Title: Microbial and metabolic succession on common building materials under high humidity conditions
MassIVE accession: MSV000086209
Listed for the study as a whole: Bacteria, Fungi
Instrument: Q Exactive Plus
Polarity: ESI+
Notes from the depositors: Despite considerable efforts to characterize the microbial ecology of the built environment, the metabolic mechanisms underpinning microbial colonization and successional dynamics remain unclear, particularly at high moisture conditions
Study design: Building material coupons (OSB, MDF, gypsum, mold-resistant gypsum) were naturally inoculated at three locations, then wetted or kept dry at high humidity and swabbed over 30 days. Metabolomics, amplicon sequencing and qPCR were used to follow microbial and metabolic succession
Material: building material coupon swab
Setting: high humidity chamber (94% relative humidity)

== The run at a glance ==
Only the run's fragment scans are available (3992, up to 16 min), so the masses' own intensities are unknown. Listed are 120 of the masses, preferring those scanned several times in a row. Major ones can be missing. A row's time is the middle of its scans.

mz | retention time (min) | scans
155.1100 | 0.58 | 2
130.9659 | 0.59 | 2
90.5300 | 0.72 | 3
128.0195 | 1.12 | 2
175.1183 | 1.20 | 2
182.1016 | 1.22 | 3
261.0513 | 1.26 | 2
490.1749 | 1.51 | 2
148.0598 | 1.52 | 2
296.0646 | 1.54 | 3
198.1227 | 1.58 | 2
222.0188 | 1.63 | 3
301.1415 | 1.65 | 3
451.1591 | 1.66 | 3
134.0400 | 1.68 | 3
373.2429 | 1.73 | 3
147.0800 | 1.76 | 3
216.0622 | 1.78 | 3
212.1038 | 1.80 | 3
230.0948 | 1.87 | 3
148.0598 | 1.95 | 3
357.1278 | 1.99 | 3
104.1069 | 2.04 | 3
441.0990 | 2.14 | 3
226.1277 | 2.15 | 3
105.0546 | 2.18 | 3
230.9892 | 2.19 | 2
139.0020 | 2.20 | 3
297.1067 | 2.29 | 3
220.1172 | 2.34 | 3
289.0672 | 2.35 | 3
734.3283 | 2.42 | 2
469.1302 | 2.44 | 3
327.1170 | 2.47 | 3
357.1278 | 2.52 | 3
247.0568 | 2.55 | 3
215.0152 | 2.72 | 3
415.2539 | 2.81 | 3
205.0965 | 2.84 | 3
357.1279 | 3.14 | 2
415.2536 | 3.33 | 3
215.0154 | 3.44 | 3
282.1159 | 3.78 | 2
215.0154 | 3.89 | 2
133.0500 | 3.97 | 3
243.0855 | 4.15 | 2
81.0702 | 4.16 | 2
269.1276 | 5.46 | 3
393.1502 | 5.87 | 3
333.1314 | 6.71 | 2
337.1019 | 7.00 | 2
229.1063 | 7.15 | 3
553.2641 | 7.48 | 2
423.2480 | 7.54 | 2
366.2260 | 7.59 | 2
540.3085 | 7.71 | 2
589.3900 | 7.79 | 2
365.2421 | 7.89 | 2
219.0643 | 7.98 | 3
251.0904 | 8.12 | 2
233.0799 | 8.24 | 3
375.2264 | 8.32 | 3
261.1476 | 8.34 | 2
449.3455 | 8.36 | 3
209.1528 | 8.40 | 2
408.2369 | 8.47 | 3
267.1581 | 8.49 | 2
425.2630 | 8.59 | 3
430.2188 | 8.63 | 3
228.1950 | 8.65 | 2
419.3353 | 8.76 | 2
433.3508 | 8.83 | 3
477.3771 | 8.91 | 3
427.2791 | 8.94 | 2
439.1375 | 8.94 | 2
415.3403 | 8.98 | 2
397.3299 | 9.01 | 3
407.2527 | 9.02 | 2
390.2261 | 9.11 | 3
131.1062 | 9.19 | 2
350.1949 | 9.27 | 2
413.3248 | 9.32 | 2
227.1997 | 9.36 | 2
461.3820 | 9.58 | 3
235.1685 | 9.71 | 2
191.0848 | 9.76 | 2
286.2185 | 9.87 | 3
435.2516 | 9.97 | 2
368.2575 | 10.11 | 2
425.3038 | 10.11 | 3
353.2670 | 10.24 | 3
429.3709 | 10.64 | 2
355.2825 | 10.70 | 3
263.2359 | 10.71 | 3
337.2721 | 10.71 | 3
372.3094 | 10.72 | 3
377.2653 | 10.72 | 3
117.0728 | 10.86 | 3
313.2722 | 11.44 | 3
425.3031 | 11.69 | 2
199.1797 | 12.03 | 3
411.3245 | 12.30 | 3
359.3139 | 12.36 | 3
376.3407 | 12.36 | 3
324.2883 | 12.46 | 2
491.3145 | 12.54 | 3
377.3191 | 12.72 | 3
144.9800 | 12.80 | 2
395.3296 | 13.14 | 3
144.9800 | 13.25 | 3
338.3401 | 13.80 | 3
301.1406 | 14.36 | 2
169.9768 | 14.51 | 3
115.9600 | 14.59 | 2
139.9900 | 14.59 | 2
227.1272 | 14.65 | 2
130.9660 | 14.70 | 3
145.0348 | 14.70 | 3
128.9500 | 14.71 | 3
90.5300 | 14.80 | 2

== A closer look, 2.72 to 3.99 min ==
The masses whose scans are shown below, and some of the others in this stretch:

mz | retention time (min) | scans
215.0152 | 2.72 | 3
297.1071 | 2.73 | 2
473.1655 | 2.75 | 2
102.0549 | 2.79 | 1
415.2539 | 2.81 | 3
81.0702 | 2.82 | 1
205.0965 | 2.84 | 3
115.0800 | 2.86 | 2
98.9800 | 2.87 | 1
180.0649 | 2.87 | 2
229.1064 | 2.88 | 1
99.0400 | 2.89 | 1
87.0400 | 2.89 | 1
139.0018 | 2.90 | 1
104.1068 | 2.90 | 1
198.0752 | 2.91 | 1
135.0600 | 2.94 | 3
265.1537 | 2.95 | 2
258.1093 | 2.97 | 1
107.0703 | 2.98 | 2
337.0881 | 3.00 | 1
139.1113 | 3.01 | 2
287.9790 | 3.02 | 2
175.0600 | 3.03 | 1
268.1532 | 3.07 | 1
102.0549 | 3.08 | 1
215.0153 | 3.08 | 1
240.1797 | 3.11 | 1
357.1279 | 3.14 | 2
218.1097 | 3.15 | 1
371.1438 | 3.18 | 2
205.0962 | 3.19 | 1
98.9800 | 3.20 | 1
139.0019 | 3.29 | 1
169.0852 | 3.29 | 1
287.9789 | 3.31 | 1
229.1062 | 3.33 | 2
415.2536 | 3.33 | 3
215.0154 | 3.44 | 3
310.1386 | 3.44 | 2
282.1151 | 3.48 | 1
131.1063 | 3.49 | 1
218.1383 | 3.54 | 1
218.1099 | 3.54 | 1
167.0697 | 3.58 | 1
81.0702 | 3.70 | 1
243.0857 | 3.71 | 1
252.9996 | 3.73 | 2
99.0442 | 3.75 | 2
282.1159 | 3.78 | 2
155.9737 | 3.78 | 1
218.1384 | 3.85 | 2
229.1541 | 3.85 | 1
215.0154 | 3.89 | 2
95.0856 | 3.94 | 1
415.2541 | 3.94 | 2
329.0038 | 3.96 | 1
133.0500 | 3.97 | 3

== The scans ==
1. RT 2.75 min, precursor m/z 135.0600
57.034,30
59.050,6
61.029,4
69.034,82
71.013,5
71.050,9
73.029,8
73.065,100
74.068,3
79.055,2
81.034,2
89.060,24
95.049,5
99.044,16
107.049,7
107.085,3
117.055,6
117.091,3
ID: Low-mass fragments fit 73.065 C4H9O+, 71.050 C4H7O+, 59.050 C3H7O+, 57.034 C3H5O+. Formula: undetermined. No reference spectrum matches.

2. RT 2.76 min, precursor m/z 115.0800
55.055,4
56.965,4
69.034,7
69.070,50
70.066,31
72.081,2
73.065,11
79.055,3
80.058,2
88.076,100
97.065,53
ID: Formula: undetermined. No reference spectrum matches.

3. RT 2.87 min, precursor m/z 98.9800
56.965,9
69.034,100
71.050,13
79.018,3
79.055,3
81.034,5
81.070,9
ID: Formula: undetermined. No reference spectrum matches.

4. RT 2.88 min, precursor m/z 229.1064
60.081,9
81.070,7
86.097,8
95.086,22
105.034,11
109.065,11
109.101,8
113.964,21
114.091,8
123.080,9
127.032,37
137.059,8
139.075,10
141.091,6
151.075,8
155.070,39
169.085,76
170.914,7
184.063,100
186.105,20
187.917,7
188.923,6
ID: Losses from the precursor: C2H4O2 to 169.085. Likely formula C11H16O5 ([M+H]+, ion C11H17O5+).

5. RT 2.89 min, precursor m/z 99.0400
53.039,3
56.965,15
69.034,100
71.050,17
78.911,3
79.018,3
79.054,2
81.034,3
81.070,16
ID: Formula: undetermined. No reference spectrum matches.

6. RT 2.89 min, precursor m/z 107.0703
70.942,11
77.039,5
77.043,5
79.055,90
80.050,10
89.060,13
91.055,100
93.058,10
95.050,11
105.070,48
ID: Losses from the precursor: H2O to 89.060. Likely formula C4H10O3 ([M+H]+, ion C4H11O3+). Much of the strong signal is not assigned to this ion.

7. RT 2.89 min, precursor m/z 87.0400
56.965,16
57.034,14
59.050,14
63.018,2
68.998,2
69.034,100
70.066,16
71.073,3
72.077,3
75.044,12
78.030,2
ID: Formula: undetermined. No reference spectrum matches.

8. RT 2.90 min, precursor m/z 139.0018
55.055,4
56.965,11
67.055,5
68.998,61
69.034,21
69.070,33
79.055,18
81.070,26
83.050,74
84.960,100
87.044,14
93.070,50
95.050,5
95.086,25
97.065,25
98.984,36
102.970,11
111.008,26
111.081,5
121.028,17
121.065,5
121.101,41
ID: Losses from the precursor: CO to 111.008. Ion formula probably C6H3O4+. This spectrum alone may not be enough to confirm it. Much of the strong signal is not assigned to this ion.

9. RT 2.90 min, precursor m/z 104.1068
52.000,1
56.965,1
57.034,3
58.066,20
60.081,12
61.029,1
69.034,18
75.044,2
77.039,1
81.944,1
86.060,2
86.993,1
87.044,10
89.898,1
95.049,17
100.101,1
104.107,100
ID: Losses from the precursor: C2H6O to 58.066. Ion formula C5H14NO+; adduct and structure open. Possibly formed in the source.

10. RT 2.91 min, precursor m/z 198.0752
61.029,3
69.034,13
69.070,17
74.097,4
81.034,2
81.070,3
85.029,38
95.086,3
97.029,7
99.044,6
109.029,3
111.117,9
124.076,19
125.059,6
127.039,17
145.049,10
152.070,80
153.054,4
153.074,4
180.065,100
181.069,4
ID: Ion C9H12NO4+; neutral C9H11NO4, RDBE 5; structure open.

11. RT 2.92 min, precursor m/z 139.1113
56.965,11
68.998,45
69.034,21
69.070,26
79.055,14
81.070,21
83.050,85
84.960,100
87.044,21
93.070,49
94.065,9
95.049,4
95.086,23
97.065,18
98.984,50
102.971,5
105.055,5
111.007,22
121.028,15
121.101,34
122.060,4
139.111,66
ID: Losses from the precursor: H2O to 121.101, C3H6 to 97.065, C2H6O to 93.070, C4H8 to 83.050. Likely formula C9H14O ([M+H]+, ion C9H15O+).
Ranked candidates for C9H14O [M+H]+: 0.04 Isophorone, CC1=CC(=O)CC(C)(C)C1 | 0.04 7-methylocta-1,6-dien-3-one, C=CC(=O)CCC=C(C)C | 0.03 Trans,cis-2,6-Nonadienal, CCC=CCCC=CC=O | 0.89 none of these

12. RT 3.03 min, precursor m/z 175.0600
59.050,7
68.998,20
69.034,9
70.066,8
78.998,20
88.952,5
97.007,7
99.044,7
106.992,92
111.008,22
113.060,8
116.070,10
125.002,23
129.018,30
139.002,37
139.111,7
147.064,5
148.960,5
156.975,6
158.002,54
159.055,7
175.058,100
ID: Losses from the precursor: C2H6O to 129.018. Low-mass fragments fit 99.044 C5H7O2+, 70.066 C4H8N+, 69.034 C4H5O+, 59.050 C3H7O+. Formula: undetermined. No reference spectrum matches.

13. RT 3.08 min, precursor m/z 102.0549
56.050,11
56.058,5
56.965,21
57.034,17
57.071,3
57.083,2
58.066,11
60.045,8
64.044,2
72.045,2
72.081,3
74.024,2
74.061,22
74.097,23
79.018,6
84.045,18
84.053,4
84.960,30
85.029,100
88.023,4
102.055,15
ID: Losses from the precursor: NH3 to 85.029, H2O to 84.045, CO to 74.061, CH3NO to 57.034. Likely formula C4H7NO2 ([M+H]+, ion C4H8NO2+).

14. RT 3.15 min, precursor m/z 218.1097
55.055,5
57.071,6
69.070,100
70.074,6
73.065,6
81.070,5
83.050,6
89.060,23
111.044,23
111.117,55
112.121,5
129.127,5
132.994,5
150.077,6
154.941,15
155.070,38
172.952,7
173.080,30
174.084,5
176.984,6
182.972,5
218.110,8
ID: Likely formula C10H16O5 ([M+H]+, ion C10H17O5+). What was isolated is the M+1 isotope of that ion.

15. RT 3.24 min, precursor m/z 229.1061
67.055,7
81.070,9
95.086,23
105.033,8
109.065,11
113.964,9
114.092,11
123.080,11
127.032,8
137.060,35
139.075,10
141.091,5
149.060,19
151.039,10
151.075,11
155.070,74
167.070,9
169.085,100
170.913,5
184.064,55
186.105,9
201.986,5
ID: Likely formula C11H16O5 ([M+H]+, ion C11H17O5+).

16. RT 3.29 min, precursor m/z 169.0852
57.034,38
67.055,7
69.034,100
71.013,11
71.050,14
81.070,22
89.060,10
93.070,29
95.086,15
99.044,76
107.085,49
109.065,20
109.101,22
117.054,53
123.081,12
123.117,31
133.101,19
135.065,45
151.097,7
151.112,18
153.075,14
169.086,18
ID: Ion formula C9H13O3+; adduct and structure open.

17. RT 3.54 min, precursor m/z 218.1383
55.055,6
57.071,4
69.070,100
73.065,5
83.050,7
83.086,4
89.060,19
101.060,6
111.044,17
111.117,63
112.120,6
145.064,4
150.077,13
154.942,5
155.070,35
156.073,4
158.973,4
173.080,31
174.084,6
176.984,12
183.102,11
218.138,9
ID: Losses from the precursor: H2O + NH3 to 183.102, C2H7N to 173.080, C5H8 to 150.077. Likely formula C10H16O4 ([M+NH4]+, ion C10H20NO4+).

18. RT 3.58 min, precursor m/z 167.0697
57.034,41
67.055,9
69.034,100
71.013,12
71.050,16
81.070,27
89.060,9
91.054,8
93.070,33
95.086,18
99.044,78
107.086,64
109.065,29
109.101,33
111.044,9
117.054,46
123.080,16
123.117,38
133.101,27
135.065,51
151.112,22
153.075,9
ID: Ion formula C9H11O3+; adduct and structure open.

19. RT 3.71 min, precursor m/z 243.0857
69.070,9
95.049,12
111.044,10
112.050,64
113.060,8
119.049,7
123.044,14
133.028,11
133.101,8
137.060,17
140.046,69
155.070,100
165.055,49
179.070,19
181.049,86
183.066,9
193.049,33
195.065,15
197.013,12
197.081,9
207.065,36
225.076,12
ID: Likely formula C11H14O6 ([M+H]+, ion C11H15O6+). Likely class: Organooxygen compounds.
Ranked candidates for C11H14O6 [M+H]+: 0.48 2,3-dihydroxy-1-(4-hydroxy-3,5-dimethoxyphenyl)propan-1-one, COc1cc(C(=O)C(O)CO)cc(OC)c1O | 0.04 methyl 2-hydroxy-2-(4-hydroxy-3,5-dimethoxyphenyl)acetate, COC(=O)C(O)c1cc(OC)c(O)c(OC)c1 | 0.48 none of these

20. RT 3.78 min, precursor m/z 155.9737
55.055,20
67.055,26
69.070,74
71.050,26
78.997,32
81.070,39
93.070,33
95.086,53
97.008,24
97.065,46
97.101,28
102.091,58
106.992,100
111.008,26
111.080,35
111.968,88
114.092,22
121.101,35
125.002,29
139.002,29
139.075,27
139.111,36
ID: Formula: undetermined. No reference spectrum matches.

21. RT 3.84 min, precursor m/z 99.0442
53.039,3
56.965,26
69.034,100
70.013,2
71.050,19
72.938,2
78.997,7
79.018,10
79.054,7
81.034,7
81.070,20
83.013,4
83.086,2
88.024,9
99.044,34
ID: Losses from the precursor: CO to 71.050, CH2O to 69.034. Ion formula probably C5H7O2+. Possibly formed in the source.

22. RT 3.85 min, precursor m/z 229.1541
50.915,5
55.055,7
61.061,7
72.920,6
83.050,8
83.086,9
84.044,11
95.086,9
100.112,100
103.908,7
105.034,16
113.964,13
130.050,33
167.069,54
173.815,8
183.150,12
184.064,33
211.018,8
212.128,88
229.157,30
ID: Likely formula C11H20N2O3 ([M+H]+, ion C11H21N2O3+). Likely class: Carboxylic acids and derivatives.
Ranked candidates for C11H20N2O3 [M+H]+: 0.49 2-amino-5-(cyclohexylamino)-5-oxopentanoic acid, NC(CCC(=O)NC1CCCCC1)C(=O)O | 0.51 none of these

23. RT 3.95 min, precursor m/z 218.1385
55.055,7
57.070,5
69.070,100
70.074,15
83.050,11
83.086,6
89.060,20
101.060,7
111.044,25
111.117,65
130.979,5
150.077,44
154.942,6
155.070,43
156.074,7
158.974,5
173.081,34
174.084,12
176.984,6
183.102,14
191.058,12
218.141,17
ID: Losses from the precursor: H2O + NH3 to 183.102, C2H7N to 173.081, C5H8 to 150.077. Ion formula probably C10H20NO4+.

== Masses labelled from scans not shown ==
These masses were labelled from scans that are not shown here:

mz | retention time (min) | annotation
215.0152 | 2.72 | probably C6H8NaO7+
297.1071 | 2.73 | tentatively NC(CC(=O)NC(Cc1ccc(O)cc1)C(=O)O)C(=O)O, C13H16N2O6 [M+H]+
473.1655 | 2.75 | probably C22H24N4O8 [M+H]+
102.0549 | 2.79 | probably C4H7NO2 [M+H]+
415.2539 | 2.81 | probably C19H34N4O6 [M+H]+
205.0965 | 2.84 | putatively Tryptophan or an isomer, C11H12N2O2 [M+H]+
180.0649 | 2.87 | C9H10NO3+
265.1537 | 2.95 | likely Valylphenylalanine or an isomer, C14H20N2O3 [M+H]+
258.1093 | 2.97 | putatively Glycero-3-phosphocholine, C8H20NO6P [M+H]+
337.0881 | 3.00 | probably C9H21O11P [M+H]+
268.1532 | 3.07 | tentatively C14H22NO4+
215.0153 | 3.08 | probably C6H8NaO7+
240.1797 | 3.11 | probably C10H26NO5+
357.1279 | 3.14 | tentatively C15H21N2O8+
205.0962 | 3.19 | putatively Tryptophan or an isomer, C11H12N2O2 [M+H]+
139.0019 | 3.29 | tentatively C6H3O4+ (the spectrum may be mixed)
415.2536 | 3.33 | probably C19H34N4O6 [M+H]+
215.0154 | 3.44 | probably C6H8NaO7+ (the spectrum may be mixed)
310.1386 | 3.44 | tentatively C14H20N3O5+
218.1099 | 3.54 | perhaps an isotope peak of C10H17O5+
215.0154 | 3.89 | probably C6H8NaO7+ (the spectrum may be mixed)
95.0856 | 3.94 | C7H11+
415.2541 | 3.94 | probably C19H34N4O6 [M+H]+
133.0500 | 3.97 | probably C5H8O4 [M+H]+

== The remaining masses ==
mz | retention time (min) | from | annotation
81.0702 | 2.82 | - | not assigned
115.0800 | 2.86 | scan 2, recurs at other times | not assigned (perhaps background, or a peak's tail)
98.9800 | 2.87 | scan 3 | not assigned
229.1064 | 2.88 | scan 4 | probably C11H16O5 [M+H]+
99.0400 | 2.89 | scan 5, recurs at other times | not assigned (perhaps background, or a peak's tail)
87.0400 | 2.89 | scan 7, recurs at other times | not assigned (perhaps background, or a peak's tail)
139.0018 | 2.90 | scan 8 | tentatively C6H3O4+ (the spectrum may be mixed)
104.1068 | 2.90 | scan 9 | probably C5H14NO+
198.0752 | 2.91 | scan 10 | C9H12NO4+
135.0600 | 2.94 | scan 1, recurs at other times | not assigned (perhaps background, or a peak's tail)
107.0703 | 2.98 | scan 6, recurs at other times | probably C4H10O3 [M+H]+ (the spectrum may be mixed) (perhaps background, or a peak's tail)
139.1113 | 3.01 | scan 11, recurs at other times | probably C9H14O [M+H]+ (perhaps background, or a peak's tail)
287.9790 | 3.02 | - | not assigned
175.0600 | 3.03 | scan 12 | not assigned
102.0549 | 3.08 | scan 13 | probably C4H7NO2 [M+H]+
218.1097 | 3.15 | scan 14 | perhaps an isotope peak of C10H17O5+
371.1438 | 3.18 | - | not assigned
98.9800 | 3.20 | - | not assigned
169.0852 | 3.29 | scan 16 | C9H13O3+
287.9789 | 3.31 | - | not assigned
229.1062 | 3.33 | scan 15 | probably C11H16O5 [M+H]+
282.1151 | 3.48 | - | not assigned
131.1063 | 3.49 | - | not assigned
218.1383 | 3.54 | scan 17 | probably C10H16O4 [M+NH4]+
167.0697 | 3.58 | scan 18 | C9H11O3+
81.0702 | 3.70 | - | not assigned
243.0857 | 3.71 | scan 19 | probably C11H14O6 [M+H]+
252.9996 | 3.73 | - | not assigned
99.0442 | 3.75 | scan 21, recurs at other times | tentatively C5H7O2+ (perhaps background, or a peak's tail)
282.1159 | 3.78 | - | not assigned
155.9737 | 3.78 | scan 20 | not assigned
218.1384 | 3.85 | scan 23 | tentatively C10H20NO4+
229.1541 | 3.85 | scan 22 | probably C11H20N2O3 [M+H]+
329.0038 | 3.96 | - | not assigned